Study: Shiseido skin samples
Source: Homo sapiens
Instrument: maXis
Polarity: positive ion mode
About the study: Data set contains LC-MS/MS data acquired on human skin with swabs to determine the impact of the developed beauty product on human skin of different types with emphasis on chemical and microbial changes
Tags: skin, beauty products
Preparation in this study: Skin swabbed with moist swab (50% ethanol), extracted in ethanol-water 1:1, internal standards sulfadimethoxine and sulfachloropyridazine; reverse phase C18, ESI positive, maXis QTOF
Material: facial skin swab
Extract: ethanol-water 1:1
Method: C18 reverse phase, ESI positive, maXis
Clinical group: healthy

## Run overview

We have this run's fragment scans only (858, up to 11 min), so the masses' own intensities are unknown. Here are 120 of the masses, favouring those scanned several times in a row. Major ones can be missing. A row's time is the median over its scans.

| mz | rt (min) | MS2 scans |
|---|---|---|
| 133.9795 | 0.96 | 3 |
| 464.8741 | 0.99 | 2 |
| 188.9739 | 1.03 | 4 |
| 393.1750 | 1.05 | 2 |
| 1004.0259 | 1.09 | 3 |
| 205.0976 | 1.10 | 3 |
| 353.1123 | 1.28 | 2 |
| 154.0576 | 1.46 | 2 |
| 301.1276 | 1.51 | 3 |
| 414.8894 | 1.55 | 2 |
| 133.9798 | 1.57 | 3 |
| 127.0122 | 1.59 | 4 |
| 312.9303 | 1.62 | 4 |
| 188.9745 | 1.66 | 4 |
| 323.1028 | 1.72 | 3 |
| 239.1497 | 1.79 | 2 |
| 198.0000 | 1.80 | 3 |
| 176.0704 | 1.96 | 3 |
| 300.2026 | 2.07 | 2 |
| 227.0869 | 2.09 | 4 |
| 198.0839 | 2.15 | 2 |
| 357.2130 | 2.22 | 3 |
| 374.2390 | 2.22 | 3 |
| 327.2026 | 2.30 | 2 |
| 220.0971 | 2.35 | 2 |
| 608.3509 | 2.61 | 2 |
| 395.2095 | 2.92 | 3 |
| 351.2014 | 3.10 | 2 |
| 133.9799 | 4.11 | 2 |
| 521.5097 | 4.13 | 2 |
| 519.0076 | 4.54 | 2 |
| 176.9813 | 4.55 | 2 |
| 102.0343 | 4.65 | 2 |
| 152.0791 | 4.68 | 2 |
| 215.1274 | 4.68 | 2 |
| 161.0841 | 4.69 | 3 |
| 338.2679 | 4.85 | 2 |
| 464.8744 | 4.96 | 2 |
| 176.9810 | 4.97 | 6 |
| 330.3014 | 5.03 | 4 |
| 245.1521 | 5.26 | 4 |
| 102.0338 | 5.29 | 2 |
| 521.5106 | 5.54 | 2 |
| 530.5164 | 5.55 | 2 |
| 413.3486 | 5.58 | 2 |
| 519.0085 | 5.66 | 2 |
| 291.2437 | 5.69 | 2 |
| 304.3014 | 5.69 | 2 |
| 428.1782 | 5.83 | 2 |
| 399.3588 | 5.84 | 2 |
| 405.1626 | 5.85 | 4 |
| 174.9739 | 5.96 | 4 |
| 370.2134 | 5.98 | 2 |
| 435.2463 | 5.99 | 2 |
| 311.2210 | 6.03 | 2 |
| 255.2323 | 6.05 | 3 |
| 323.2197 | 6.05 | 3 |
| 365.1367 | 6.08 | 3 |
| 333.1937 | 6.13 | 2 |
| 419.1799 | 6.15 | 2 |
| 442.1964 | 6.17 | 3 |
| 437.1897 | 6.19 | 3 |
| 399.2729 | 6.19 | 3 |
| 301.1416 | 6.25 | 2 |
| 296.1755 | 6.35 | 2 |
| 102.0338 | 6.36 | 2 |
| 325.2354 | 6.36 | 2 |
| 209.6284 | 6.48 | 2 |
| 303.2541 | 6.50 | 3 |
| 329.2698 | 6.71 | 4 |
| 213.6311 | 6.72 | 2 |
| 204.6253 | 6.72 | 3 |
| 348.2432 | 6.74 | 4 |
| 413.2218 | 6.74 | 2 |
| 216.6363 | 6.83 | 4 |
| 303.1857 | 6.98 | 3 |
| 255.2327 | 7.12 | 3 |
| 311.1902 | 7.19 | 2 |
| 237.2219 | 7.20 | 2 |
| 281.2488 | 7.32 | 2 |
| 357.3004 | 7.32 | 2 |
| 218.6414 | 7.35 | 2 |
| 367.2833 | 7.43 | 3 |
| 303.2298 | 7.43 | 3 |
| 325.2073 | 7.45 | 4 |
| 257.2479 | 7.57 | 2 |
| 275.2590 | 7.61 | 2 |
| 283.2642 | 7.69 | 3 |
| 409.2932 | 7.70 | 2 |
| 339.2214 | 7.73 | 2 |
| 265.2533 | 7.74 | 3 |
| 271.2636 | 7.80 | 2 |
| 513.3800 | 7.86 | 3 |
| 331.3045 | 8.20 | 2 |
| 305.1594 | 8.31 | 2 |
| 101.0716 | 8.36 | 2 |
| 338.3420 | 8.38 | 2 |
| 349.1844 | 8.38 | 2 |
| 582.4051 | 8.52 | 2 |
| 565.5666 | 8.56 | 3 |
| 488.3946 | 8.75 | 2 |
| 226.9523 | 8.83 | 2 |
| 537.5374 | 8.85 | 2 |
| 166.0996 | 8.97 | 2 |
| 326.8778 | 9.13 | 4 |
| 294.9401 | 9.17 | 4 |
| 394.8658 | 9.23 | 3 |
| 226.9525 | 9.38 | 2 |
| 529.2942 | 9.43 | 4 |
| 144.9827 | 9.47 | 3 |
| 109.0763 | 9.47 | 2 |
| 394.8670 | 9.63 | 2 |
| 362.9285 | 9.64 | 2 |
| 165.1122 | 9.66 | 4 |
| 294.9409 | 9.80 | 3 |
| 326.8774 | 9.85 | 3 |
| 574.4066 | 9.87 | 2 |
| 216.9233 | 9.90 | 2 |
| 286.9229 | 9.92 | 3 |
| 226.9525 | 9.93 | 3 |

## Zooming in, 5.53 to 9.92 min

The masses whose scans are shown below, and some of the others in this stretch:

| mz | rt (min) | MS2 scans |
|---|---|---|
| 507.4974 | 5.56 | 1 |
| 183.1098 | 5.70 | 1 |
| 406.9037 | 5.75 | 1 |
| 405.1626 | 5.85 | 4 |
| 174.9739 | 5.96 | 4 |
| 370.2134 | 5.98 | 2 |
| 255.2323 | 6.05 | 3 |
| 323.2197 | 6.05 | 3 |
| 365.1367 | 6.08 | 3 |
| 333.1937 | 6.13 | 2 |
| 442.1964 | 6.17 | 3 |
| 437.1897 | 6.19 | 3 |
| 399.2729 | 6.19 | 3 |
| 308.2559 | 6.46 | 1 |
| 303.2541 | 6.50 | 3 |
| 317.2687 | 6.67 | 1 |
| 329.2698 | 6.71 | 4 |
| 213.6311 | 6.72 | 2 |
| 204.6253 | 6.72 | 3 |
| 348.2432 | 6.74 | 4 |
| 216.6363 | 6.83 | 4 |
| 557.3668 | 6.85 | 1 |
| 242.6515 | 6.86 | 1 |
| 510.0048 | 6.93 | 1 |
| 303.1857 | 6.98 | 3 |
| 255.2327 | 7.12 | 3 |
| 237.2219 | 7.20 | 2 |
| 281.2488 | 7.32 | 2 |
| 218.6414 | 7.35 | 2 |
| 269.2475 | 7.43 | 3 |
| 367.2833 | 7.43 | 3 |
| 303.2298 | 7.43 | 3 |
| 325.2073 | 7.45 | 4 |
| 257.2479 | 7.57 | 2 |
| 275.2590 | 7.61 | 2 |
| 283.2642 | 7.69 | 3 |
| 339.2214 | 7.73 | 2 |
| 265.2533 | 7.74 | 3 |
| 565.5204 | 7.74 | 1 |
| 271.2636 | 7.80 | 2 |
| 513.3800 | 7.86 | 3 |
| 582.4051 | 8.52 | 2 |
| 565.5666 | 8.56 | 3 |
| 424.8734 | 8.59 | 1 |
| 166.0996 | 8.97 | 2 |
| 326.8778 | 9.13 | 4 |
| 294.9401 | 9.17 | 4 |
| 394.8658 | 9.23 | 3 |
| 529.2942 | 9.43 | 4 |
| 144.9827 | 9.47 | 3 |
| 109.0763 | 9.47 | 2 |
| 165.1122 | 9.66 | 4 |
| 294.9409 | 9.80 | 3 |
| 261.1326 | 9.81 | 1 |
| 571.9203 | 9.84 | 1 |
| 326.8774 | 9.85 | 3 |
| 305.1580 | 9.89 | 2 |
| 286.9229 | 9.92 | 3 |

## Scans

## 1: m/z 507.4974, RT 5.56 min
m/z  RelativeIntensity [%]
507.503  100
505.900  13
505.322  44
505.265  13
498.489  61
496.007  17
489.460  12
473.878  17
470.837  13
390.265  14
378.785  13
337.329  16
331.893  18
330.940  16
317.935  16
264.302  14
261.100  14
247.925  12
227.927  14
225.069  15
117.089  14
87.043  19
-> Low-mass fragments fit 87.043 C4H7O2+.

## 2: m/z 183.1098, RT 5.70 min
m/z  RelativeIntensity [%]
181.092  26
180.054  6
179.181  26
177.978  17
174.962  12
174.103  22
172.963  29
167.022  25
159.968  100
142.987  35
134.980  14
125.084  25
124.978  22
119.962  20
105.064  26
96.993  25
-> Neutral losses: C6H6 to 105.064. Low-mass fragments fit 105.064 C3H9N2O2+.

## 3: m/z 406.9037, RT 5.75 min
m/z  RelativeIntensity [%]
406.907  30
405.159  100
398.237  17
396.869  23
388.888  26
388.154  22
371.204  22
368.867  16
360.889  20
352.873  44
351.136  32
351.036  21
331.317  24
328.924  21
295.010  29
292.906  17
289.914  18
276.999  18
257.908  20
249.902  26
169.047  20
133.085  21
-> Neutral losses: 3 H2O to 352.873.

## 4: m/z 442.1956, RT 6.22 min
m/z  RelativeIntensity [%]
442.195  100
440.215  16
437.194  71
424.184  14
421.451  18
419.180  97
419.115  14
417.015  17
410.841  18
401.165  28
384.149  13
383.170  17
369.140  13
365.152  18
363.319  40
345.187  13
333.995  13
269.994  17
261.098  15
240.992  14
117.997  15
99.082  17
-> Neutral losses: H2O to 424.184.

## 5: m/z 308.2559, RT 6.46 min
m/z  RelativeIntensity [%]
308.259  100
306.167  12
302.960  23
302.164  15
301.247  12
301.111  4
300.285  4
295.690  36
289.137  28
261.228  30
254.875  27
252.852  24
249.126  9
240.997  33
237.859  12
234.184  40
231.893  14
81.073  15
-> Ion formula probably C17H35NNaO2+. This ion alone may not settle the call. Much of the strong signal is not assigned to this ion.

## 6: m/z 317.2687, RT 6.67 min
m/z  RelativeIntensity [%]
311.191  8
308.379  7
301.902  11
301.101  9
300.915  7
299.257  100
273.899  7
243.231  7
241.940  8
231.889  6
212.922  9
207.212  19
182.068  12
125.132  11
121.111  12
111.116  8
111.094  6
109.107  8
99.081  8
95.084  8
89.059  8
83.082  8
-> Tentatively the lipid MG 15:0 (C18H36O4, [M+H]+). (p = 0.58).
Peaks: 95.084: C7H11+; 99.081: C6H11O+; 111.116: C8H15+; 125.132: C9H17+; 207.212: C15H27+; 243.231: C15H31O2+; 299.257: C18H35O3+

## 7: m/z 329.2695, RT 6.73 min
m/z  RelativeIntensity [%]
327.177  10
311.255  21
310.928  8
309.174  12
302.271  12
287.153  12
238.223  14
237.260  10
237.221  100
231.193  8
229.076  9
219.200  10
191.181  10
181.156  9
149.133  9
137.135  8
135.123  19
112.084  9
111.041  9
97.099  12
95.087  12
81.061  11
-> Composition C19H37O4+; not identified further. (p = 0.90).
Structure candidates for C19H36O4 [M+H]+, most likely first: Ceratodictyol A, CCCCCCCCCCC(=O)C=CCCCOCC(O)CO: 0.05; not listed: 0.95
Peaks: 95.087: C7H11+; 97.099: C7H13+; 149.133: C11H17+; 237.221: C16H29O+; 237.260: C17H33+

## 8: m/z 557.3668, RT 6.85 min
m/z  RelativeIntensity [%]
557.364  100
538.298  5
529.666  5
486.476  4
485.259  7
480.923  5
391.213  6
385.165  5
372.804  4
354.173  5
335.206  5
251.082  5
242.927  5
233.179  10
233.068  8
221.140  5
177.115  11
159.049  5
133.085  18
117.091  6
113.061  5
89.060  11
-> Low-mass fragments fit 113.061 C6H9O2+, 89.060 C4H9O2+. Commonly read as 89.060 (polyethylene glycol unit), though other structures fit.

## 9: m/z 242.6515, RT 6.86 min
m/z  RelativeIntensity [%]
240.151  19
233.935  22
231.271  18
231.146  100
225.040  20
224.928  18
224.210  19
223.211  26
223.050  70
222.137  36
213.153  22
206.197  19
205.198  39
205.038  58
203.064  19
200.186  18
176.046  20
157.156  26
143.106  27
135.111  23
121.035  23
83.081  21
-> No confident match or formula.

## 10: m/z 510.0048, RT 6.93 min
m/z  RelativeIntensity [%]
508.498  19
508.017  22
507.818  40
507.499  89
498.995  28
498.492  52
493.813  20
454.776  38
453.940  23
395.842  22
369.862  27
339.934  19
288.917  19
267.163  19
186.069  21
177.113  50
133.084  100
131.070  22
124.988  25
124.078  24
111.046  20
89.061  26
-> Neutral losses: C4H8 to 453.940. Low-mass fragments fit 89.061 C4H9O2+. Commonly read as 89.061 (polyethylene glycol unit), though other structures fit.

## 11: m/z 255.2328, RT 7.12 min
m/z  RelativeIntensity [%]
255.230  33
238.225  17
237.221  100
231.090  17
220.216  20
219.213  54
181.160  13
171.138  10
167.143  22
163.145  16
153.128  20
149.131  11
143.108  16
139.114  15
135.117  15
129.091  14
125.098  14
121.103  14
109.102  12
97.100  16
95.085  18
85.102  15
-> Composition C16H31O2+; not identified further. (p = 1.00).
Peaks: 85.102: C6H13+; 95.085: C7H11+; 97.100: C7H13+; 109.102: C8H13+; 121.103: C9H13+; 125.098: C8H13O+; 129.091: C7H13O2+; 135.117: C10H15+; 139.114: C9H15O+; 143.108: C8H15O2+; 153.128: C10H17O+; 167.143: C11H19O+; 171.138: C10H19O2+; 181.160: C12H21O+; 219.213: C16H27+; 237.221: C16H29O+; 255.230: C16H31O2+ (precursor)

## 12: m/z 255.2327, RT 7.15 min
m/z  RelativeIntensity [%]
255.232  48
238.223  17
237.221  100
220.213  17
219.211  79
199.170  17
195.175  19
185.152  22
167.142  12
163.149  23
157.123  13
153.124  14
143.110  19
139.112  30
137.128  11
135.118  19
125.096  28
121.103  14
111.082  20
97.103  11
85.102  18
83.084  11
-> Composition C16H31O2+; not identified further. (p = 1.00).
Peaks: 83.084: C6H11+; 85.102: C6H13+; 111.082: C7H11O+; 121.103: C9H13+; 125.096: C8H13O+; 135.118: C10H15+; 139.112: C9H15O+; 157.123: C9H17O2+; 167.142: C11H19O+; 185.152: C11H21O2+; 195.175: C13H23O+; 199.170: C12H23O2+; 219.211: C16H27+; 237.221: C16H29O+; 255.232: C16H31O2+ (precursor)

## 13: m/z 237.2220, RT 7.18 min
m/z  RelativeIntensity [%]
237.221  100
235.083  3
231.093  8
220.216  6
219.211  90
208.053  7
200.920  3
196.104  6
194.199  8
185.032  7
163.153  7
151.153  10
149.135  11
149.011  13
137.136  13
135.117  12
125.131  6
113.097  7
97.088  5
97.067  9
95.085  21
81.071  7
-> Likely formula C16H28O ([M+H]+, ion C16H29O+). (p = 0.83).
Peaks: 81.071: C6H9+; 95.085: C7H11+; 97.067: C6H9O+; 113.097: C7H13O+; 125.131: C9H17+; 135.117: C10H15+; 219.211: C16H27+; 237.221: C16H29O+ (precursor)

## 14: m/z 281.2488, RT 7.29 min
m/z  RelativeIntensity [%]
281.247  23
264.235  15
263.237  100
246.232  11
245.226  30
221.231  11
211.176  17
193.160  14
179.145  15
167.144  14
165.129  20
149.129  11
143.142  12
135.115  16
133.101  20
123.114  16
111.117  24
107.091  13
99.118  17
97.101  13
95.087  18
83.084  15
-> Composition C18H33O2+; not identified further. (p = 1.00).
Peaks: 83.084: C6H11+; 95.087: C7H11+; 97.101: C7H13+; 99.118: C7H15+; 111.117: C8H15+; 133.101: C10H13+; 143.142: C9H19O+; 165.129: C11H17O+; 167.144: C11H19O+; 179.145: C12H19O+; 193.160: C13H21O+; 245.226: C18H29+; 263.237: C18H31O+; 281.247: C18H33O2+ (precursor)

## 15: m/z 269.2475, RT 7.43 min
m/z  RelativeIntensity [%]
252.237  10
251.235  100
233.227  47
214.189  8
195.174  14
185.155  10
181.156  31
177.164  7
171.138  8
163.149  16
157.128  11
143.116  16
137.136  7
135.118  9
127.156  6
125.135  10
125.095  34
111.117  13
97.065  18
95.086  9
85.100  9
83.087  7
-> Composition C17H33O2+; not identified further. (p = 0.99).
Peaks: 83.087: C6H11+; 85.100: C6H13+; 95.086: C7H11+; 97.065: C6H9O+; 111.117: C8H15+; 125.095: C8H13O+; 135.118: C10H15+; 171.138: C10H19O2+; 185.155: C11H21O2+; 195.174: C13H23O+; 233.227: C17H29+; 251.235: C17H31O+

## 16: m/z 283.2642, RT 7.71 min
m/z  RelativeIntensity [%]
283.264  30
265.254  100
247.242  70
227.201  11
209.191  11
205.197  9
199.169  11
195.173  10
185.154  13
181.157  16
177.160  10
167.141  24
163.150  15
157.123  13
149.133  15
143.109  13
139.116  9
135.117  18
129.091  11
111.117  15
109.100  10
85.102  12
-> Composition C18H35O2+; not identified further. (p = 1.00).
Peaks: 85.102: C6H13+; 109.100: C8H13+; 111.117: C8H15+; 129.091: C7H13O2+; 135.117: C10H15+; 149.133: C11H17+; 157.123: C9H17O2+; 167.141: C11H19O+; 181.157: C12H21O+; 185.154: C11H21O2+; 195.173: C13H23O+; 199.169: C12H23O2+; 205.197: C15H25+; 209.191: C14H25O+; 227.201: C14H27O2+; 247.242: C18H31+; 265.254: C18H33O+; 283.264: C18H35O2+ (precursor)

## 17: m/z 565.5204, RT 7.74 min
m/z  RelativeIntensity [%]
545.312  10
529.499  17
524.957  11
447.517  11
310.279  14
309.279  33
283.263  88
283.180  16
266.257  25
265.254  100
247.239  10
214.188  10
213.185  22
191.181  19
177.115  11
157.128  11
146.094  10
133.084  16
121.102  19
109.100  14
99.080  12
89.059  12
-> Composition C36H69O4+; not identified further. (p = 0.97).
Peaks: 99.080: C6H11O+; 109.100: C8H13+; 121.102: C9H13+; 191.181: C14H23+; 213.185: C13H25O2+; 265.254: C18H33O+; 283.263: C18H35O2+; 309.279: C20H37O2+; 529.499: C36H65O2+

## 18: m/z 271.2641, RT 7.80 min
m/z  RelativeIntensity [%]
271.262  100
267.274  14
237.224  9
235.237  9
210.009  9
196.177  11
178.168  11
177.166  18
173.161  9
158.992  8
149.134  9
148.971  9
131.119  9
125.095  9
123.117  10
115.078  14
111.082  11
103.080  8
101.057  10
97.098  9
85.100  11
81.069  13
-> Ion formula probably C17H35O2+. This scan alone may not settle the call.

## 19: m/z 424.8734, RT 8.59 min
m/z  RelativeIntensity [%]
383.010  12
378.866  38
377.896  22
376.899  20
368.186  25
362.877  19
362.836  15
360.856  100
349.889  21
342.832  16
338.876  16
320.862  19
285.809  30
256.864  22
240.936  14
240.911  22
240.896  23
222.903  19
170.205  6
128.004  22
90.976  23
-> Neutral losses: CH2O2 to 378.866, CH2O2 + H2O to 360.856, C3H2O3 to 338.876.

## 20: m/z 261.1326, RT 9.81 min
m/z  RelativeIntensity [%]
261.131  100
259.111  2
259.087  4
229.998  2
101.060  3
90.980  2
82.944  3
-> Ion formula probably C10H22NaO6+. This ion alone may not settle the call.

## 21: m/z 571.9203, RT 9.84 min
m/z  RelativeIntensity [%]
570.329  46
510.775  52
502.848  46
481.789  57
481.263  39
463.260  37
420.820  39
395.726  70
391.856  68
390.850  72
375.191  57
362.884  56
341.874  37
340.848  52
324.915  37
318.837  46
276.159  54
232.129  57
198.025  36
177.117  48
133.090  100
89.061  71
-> Neutral losses: C6H12O6 to 391.856. Low-mass fragments fit 89.061 C4H9O2+. Commonly read as 89.061 (polyethylene glycol unit), though other structures fit.

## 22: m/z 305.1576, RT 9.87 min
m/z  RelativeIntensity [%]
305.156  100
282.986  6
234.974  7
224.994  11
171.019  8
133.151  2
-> Ion formula probably C12H26NaO7+. This ion alone may not settle the call.

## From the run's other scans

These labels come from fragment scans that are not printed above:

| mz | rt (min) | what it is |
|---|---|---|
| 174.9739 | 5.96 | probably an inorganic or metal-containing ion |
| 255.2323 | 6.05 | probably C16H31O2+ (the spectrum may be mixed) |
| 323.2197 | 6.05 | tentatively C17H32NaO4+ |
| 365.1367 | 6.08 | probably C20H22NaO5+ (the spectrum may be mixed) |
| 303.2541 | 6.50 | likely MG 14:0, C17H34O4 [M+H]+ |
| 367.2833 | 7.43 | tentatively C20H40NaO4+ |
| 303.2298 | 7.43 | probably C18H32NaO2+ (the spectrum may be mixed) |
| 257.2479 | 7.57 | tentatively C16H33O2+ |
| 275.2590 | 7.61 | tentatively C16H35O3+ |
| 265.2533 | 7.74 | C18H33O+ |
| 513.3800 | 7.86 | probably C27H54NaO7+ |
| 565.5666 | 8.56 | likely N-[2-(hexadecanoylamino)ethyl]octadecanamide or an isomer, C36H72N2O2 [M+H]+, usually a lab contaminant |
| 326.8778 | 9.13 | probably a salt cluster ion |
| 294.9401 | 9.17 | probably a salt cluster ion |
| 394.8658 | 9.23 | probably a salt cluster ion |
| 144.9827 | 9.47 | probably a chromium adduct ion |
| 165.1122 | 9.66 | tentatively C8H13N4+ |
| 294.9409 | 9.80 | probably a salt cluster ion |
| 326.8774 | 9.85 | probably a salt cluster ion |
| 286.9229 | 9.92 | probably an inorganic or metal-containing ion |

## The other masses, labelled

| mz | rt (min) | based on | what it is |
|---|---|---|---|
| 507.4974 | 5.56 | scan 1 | unknown |
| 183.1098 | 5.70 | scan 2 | unknown |
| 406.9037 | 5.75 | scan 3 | unknown |
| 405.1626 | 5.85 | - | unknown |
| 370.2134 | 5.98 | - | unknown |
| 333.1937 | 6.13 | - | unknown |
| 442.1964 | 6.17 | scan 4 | unknown |
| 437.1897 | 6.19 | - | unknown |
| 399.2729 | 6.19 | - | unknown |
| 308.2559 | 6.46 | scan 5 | tentatively C17H35NNaO2+ (the spectrum may be mixed) |
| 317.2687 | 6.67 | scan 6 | tentatively MG 15:0, C18H36O4 [M+H]+ |
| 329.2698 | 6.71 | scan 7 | C19H37O4+ |
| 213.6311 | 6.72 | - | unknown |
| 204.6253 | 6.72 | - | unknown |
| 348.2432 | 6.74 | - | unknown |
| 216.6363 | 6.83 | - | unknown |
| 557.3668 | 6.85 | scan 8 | unknown |
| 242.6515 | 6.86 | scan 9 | unknown |
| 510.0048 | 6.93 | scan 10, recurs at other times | unknown (perhaps background, or a peak's tail) |
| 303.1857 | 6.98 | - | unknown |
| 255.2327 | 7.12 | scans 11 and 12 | C16H31O2+ |
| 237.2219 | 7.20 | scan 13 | probably C16H28O [M+H]+ |
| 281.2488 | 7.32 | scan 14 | C18H33O2+ |
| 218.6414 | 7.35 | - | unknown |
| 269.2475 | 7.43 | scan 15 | C17H33O2+ |
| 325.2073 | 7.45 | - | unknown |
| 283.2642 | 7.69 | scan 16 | C18H35O2+ |
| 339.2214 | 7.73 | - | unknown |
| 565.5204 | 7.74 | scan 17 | C36H69O4+ |
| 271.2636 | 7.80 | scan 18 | tentatively C17H35O2+ |
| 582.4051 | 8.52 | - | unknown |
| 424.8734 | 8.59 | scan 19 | unknown |
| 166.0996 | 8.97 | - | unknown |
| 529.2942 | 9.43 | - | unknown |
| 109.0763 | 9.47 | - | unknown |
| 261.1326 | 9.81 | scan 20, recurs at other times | tentatively C10H22NaO6+ (perhaps background, or a peak's tail) |
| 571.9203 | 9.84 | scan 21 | unknown |
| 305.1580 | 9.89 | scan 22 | tentatively C12H26NaO7+ |